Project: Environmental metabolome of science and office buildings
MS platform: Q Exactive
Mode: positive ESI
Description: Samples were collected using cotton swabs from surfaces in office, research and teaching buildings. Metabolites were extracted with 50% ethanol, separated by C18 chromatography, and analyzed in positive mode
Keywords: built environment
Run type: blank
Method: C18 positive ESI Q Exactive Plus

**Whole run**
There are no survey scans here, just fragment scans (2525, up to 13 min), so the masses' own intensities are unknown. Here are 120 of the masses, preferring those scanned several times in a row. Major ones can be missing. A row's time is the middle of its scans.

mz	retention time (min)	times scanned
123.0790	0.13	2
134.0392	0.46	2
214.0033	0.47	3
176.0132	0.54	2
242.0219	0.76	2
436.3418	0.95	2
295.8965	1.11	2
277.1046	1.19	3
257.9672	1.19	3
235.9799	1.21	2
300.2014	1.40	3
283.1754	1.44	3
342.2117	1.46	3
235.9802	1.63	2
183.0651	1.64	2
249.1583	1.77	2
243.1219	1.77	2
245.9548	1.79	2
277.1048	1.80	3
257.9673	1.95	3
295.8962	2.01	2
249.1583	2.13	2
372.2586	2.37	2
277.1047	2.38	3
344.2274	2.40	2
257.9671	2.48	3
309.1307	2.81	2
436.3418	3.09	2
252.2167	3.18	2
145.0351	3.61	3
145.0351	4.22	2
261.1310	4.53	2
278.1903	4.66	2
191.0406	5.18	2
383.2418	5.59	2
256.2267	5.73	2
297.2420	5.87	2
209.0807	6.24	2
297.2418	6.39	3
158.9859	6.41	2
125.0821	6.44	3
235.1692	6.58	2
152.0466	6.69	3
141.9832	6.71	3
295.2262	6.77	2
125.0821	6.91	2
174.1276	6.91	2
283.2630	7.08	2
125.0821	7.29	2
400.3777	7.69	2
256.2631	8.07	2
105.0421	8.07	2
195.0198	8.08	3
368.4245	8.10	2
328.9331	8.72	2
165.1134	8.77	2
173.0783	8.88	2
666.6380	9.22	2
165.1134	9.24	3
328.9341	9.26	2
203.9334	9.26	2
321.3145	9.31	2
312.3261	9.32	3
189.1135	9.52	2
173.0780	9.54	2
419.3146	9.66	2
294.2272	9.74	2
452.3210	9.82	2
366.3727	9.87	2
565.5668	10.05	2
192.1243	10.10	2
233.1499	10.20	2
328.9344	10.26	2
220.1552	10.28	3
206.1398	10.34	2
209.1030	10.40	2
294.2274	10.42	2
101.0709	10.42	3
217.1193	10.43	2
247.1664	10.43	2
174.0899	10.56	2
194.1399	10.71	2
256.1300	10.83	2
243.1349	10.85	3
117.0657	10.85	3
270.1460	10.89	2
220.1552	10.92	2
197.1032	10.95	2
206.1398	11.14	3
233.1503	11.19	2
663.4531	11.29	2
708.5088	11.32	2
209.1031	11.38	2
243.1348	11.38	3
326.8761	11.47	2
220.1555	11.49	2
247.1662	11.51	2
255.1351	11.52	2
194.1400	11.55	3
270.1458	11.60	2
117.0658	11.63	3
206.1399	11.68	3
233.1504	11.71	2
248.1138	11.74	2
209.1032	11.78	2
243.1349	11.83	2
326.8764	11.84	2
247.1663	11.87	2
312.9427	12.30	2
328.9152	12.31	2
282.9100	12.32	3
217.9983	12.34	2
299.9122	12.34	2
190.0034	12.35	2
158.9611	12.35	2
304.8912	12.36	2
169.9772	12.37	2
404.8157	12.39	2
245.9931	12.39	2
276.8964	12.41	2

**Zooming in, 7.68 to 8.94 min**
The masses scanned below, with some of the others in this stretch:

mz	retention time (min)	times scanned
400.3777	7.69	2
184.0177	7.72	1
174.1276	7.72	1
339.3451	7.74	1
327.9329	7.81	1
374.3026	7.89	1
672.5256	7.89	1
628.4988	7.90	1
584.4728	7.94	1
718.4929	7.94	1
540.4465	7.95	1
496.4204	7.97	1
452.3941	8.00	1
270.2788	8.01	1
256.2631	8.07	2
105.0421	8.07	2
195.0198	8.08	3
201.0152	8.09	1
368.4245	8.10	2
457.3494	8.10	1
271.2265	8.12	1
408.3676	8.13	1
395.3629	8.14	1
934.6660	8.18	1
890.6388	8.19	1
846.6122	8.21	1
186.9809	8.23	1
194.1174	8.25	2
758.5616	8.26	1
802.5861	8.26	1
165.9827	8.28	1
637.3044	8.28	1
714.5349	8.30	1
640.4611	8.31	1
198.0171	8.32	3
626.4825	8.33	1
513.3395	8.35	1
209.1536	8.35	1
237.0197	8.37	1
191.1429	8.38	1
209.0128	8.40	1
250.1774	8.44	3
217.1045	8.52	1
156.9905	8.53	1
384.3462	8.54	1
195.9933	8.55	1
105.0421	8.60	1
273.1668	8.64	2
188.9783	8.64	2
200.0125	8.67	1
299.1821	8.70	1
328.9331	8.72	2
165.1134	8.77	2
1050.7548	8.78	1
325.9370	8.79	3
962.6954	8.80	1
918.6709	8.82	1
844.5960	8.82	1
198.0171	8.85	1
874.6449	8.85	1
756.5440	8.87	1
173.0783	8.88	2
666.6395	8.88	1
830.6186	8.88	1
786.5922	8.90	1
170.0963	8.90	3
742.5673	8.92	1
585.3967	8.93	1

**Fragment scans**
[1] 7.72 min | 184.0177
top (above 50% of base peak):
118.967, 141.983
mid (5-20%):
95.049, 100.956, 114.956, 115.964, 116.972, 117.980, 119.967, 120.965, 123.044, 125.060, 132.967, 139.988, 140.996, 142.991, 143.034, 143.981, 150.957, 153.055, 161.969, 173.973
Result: Likely inorganic or metal-containing ion.

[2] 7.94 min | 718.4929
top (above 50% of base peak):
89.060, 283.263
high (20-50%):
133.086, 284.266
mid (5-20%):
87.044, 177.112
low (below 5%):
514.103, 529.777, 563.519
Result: Small ions: 133.086 C6H13O3+, 89.060 C4H9O2+, 87.044 C4H7O2+.

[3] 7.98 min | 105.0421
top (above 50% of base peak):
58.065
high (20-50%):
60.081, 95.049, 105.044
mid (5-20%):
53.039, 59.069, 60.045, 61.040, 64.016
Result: Small ions: 60.045 C2H6NO+, 53.039 C4H5+.

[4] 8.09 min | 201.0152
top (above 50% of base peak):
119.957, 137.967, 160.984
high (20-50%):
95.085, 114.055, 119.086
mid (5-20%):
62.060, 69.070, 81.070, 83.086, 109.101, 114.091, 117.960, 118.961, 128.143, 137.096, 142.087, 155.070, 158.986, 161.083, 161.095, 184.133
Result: Unassigned.

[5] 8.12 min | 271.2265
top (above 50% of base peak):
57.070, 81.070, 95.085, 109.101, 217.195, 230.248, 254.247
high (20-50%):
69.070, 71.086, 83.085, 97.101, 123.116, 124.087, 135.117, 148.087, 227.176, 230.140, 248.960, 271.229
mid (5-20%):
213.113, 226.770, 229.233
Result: The ion is C16H31O3+.
Fragment ions: 57.070 = C4H9+; 69.070 = C5H9+; 71.086 = C5H11+; 81.070 = C6H9+; 83.085 = C6H11+; 95.085 = C7H11+; 97.101 = C7H13+; 109.101 = C8H13+; 123.116 = C9H15+; 135.117 = C10H15+; 217.195 = C16H25+ (3 H2O lost); 271.229 = precursor

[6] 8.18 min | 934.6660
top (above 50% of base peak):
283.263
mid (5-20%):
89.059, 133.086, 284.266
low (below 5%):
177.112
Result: Likely CCCCCCCCCCCCCCCC(=O)OCCOCCOCCOCCOCCOCCOCCOCCOCCOCCOCCOCCOCCOCCOCCO or a close isomer (C46H92O17, [M+NH4]+). Likely class: Fatty Acyls.
Fragment ions: 89.059 = C4H9O2+; 133.086 = C6H13O3+; 177.112 = C8H17O4+; 283.263 = C18H35O2+

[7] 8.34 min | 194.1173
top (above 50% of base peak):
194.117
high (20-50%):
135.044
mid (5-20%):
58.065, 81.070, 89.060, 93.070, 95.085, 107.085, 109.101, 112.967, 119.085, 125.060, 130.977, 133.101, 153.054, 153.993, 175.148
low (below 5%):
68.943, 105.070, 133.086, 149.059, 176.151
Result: Ion C11H16NO2+, likely [M+H]+ of C11H15NO2; structure open.
Candidates for C11H15NO2 [M+H]+, with the chance of each: 2-oxa-4-azatetracyclo[6.3.1.16,10.01,5]tridecan-3-one, O=C1NC2C3CC4CC(C3)CC2(C4)O1 0.07; 1-isocyanato-3-methyl-2-oxatricyclo[3.3.1.13,7]decane, CC12CC3CC(C1)CC(N=C=O)(C3)O2 0.05; not listed 0.88
Fragment ions: 58.065 = C3H8N+; 81.070 = C6H9+; 93.070 = C7H9+; 95.085 = C7H11+ (C4H5NO2 lost); 105.070 = C8H9+ (C3H7NO2 lost); 107.085 = C8H11+ (C3H5NO2 lost); 109.101 = C8H13+ (C3H3NO2 lost); 119.085 = C9H11+ (C2H5NO2 lost); 125.060 = C7H9O2+ (C4H7N lost); 133.101 = C10H13+ (CH3NO2 lost); 135.044 = C8H7O2+ (C3H9N lost); 149.059 = C9H9O2+ (C2H7N lost); 194.117 = precursor

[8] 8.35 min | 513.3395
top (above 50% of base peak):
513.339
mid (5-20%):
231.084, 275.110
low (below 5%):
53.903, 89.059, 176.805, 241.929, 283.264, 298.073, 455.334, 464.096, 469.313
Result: Ion C26H50NaO8+, likely [M+Na]+ of C26H50O8; structure open.
Candidates for C26H50O8 [M+Na]+, with the chance of each: CCCCCCCCCCCCCCCC(=O)OCCOCCOCCOCCOCC(=O)O 0.13; not listed 0.87
Fragment ions: 89.059 = C4H9O2+; 231.084 = C8H16NaO6+; 275.110 = C10H20NaO7+; 283.264 = C18H35O2+; 455.334 = C24H48NaO6+ (C2H2O2 lost); 469.313 = C24H46NaO7+ (C2H4O lost); 513.339 = precursor

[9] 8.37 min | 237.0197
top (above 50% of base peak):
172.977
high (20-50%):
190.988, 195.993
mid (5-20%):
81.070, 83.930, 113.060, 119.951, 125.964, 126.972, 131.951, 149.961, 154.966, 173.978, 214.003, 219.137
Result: Likely inorganic or metal-containing ion.

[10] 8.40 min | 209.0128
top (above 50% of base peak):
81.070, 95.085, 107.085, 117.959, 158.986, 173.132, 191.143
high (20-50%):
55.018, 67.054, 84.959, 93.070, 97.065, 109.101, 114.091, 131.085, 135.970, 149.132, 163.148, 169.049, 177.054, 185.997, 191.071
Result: Small ions: 67.054 C5H7+, 55.018 C3H3O+.

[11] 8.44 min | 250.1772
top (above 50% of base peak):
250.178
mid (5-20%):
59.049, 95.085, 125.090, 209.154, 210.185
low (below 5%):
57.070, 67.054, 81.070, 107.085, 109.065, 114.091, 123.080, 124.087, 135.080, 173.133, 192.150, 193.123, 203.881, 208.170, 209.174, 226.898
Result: Tentatively 13-aminotridec-8-enoic acid, NCCCCC=CCCCCCCC(=O)O or a related isomer (C13H25NO2, [M+Na]+). This ion alone may not settle the call.
Fragment ions: 57.070 = C4H9+; 59.049 = C3H7O+; 67.054 = C5H7+; 81.070 = C6H9+; 95.085 = C7H11+; 107.085 = C8H11+; 109.065 = C7H9O+; 114.091 = C6H12NO+; 123.080 = C8H11O+; 135.080 = C9H11O+; 173.133 = C13H17+; 192.150 = C13H20O+•; 208.170 = C13H22NO+; 209.154 = C13H21O2+; 210.185 = C13H24NO+ (HNaO lost); 250.178 = precursor

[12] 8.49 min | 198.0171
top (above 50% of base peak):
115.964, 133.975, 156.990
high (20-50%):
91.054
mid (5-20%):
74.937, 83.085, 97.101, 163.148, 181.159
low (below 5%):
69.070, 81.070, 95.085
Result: Unknown.

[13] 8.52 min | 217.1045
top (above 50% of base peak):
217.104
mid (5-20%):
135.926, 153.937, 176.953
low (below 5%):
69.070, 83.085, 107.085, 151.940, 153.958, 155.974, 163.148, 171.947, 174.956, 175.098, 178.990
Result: Tentative composition C8H18NaO5+. A better scan would help confirm this.

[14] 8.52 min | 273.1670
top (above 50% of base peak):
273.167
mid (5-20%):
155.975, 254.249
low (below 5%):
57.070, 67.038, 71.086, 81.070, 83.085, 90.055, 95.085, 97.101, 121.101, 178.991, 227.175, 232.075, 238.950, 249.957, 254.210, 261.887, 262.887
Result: Small ions: 121.101 C9H13+, 97.101 C7H13+, 95.085 C7H11+, 83.085 C6H11+, 81.070 C6H9+, 71.086 C5H11+, 57.070 C4H9+.

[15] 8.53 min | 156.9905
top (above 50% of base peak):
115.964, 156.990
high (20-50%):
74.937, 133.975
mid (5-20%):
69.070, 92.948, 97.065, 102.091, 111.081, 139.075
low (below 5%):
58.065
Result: Likely inorganic or metal-containing ion. A better scan would help confirm this.

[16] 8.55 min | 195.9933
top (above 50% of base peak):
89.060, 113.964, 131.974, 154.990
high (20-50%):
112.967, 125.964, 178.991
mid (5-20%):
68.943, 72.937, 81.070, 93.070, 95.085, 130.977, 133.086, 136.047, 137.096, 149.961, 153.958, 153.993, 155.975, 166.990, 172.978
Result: No annotation.

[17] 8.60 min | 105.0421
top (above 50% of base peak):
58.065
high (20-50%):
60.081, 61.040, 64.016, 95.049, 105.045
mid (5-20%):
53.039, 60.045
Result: Small ions: 60.045 C2H6NO+, 53.039 C4H5+.

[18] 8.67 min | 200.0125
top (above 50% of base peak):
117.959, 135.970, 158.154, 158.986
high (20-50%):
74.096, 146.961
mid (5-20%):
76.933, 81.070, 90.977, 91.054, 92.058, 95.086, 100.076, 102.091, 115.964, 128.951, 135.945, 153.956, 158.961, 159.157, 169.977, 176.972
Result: Small ions: 91.054 C7H7+.

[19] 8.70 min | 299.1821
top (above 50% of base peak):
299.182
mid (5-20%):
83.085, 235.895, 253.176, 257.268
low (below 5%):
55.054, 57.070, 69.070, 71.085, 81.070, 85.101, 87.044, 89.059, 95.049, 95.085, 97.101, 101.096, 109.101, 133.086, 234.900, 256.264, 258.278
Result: Tentative composition C14H28NaO5+. A better scan would help confirm this.
Candidates for C14H28O5 [M+Na]+, with the chance of each: 2,3,14-trihydroxytetradecanoic acid, O=C(O)C(O)C(O)CCCCCCCCCCCO 0.12; not listed 0.88
Fragment ions: 55.054 = C4H7+; 57.070 = C4H9+; 69.070 = C5H9+; 71.085 = C5H11+; 81.070 = C6H9+; 83.085 = C6H11+; 85.101 = C6H13+; 87.044 = C4H7O2+; 89.059 = C4H9O2+; 95.049 = C6H7O+; 95.085 = C7H11+; 97.101 = C7H13+; 101.096 = C6H13O+; 109.101 = C8H13+; 133.086 = C6H13O3+; 299.182 = precursor

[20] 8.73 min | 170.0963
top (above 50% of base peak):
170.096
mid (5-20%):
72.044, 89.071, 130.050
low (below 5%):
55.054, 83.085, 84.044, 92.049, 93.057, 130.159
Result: The ion is C12H12N+.

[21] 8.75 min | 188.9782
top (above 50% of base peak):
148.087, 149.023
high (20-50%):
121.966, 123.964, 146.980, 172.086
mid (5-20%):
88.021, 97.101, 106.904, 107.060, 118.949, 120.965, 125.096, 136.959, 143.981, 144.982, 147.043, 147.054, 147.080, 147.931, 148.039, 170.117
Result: Likely inorganic or metal-containing ion. A better scan would help confirm this.

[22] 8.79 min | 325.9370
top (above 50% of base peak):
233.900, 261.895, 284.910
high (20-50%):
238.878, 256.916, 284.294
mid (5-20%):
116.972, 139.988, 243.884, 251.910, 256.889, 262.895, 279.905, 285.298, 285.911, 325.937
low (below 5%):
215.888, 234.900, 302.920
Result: Likely inorganic or metal-containing ion.

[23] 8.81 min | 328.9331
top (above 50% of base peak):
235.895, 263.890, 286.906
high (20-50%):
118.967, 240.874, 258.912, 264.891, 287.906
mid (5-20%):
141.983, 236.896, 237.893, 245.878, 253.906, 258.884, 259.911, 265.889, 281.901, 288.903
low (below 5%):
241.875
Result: Likely inorganic or metal-containing ion.

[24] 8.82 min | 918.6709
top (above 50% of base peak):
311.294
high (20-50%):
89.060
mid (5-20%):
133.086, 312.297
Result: Likely CCCCCCCCCCCCCCCCCC(=O)OCCOCCOCCOCCOCCOCCOCCOCCOCCOCCOCCOCCOCCOCCO or a close isomer (C46H92O16, [M+NH4]+). Likely class: Fatty Acyls.
Fragment ions: 89.060 = C4H9O2+; 133.086 = C6H13O3+; 311.294 = C20H39O2+

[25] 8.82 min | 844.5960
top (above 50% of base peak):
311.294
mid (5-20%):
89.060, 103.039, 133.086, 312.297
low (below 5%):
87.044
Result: Tentatively CCCCCCCCCCCCCCCCCC(=O)OCCOCCOCCOCCOCCOCCOCCOCCOCCOCCOCCOCC(=O)O or a related isomer (C42H82O15, [M+NH4]+).
Fragment ions: 87.044 = C4H7O2+; 89.060 = C4H9O2+; 103.039 = C4H7O3+; 133.086 = C6H13O3+; 311.294 = C20H39O2+

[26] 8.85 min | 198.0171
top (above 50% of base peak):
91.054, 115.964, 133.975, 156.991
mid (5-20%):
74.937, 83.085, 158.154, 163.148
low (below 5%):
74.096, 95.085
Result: Unassigned.

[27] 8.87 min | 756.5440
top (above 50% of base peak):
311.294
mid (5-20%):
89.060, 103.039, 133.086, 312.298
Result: Likely CCCCCCCCCCCCCCCCCC(=O)OCCOCCOCCOCCOCCOCCOCCOCCOCCOCC(=O)O or a close isomer (C38H74O13, [M+NH4]+).
Fragment ions: 89.060 = C4H9O2+; 103.039 = C4H7O3+; 133.086 = C6H13O3+; 311.294 = C20H39O2+

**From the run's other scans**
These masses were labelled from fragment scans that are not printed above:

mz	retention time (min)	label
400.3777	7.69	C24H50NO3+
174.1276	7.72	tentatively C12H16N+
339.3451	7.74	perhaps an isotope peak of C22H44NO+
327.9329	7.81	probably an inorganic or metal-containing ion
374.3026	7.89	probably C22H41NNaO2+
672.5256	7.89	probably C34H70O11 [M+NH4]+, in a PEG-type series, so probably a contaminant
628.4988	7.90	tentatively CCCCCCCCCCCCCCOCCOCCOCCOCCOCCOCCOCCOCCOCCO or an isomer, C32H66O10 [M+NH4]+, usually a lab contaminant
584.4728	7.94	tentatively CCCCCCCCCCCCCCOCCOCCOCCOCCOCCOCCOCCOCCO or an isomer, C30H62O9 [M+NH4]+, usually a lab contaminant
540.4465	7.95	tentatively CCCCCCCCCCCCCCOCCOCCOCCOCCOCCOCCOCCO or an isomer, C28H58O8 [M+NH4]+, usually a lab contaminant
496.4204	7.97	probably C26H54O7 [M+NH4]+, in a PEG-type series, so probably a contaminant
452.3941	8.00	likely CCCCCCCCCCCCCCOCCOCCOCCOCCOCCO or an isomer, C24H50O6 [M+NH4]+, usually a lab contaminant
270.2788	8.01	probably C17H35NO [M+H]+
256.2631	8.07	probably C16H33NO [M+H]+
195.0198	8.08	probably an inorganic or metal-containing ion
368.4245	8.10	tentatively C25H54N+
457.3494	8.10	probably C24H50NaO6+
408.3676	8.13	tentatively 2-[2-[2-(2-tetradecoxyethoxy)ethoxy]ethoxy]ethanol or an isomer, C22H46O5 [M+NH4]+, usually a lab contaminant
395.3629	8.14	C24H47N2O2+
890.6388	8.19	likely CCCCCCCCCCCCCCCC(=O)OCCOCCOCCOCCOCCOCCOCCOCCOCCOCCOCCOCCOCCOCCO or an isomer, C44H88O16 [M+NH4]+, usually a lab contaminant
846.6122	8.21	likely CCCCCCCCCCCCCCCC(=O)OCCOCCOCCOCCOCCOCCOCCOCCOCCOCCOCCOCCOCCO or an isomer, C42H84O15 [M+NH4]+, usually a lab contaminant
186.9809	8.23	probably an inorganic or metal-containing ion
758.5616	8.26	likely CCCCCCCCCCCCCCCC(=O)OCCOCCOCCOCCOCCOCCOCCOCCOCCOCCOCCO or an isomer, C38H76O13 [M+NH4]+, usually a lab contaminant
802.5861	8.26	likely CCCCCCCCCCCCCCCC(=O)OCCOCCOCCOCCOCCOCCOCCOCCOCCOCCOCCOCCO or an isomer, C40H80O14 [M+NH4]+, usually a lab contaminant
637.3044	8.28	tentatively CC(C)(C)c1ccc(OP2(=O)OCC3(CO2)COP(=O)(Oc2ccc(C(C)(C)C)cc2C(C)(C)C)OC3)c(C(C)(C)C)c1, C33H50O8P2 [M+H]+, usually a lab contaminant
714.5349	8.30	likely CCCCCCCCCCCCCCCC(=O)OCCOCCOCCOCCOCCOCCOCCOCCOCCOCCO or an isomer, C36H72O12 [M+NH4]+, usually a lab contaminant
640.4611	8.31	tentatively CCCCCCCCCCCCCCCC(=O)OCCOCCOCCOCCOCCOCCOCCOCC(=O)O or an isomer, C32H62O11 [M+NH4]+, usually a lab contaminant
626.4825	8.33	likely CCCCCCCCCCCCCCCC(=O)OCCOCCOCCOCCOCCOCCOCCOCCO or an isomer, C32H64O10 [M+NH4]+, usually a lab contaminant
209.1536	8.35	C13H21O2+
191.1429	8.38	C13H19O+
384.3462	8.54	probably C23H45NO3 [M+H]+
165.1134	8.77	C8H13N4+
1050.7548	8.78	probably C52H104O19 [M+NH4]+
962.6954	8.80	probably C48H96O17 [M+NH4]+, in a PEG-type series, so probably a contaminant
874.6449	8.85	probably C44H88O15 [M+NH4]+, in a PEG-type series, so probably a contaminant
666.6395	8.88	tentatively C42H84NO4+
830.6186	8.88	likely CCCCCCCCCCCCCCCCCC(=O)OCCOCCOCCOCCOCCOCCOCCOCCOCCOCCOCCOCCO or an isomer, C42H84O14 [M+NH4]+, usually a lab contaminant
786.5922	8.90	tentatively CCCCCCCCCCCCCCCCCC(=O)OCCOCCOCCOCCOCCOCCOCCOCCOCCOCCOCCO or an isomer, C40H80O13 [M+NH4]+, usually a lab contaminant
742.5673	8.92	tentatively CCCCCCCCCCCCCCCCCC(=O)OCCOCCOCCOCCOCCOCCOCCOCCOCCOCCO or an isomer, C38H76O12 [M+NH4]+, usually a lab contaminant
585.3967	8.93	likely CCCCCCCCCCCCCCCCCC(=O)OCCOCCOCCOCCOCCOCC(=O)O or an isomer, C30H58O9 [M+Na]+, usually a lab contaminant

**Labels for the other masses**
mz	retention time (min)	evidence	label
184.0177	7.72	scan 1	probably an inorganic or metal-containing ion
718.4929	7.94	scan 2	unassigned
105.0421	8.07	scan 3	unassigned
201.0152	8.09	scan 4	unassigned
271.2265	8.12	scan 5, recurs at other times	C16H31O3+ (perhaps background, or a peak's tail)
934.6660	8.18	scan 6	likely CCCCCCCCCCCCCCCC(=O)OCCOCCOCCOCCOCCOCCOCCOCCOCCOCCOCCOCCOCCOCCOCCO or an isomer, C46H92O17 [M+NH4]+, usually a lab contaminant
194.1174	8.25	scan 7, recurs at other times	probably C11H15NO2 [M+H]+ (perhaps background, or a peak's tail)
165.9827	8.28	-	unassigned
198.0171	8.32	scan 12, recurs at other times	unassigned (perhaps background, or a peak's tail)
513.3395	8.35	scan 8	probably C26H50O8 [M+Na]+
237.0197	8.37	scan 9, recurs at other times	probably an inorganic or metal-containing ion (perhaps background, or a peak's tail)
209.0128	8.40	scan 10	unassigned
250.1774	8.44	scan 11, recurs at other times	tentatively 13-aminotridec-8-enoic acid or an isomer, C13H25NO2 [M+Na]+ (perhaps background, or a peak's tail)
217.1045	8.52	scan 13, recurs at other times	tentatively C8H18NaO5+ (perhaps background, or a peak's tail)
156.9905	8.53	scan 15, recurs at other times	probably an inorganic or metal-containing ion (perhaps background, or a peak's tail)
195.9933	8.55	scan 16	unassigned
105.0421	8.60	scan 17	unassigned
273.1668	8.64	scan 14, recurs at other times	unassigned (perhaps background, or a peak's tail)
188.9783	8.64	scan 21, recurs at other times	probably an inorganic or metal-containing ion (perhaps background, or a peak's tail)
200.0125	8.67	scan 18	unassigned
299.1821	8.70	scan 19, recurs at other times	tentatively C14H28NaO5+ (perhaps background, or a peak's tail)
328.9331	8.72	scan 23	probably an inorganic or metal-containing ion
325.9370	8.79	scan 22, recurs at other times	probably an inorganic or metal-containing ion (perhaps background, or a peak's tail)
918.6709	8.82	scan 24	likely CCCCCCCCCCCCCCCCCC(=O)OCCOCCOCCOCCOCCOCCOCCOCCOCCOCCOCCOCCOCCOCCO or an isomer, C46H92O16 [M+NH4]+, usually a lab contaminant
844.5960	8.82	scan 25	tentatively CCCCCCCCCCCCCCCCCC(=O)OCCOCCOCCOCCOCCOCCOCCOCCOCCOCCOCCOCC(=O)O or an isomer, C42H82O15 [M+NH4]+, usually a lab contaminant
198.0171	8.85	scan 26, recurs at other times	unassigned (perhaps background, or a peak's tail)
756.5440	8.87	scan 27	likely CCCCCCCCCCCCCCCCCC(=O)OCCOCCOCCOCCOCCOCCOCCOCCOCCOCC(=O)O or an isomer, C38H74O13 [M+NH4]+, usually a lab contaminant
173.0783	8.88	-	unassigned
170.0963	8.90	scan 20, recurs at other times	probably C12H12N+ (perhaps background, or a peak's tail)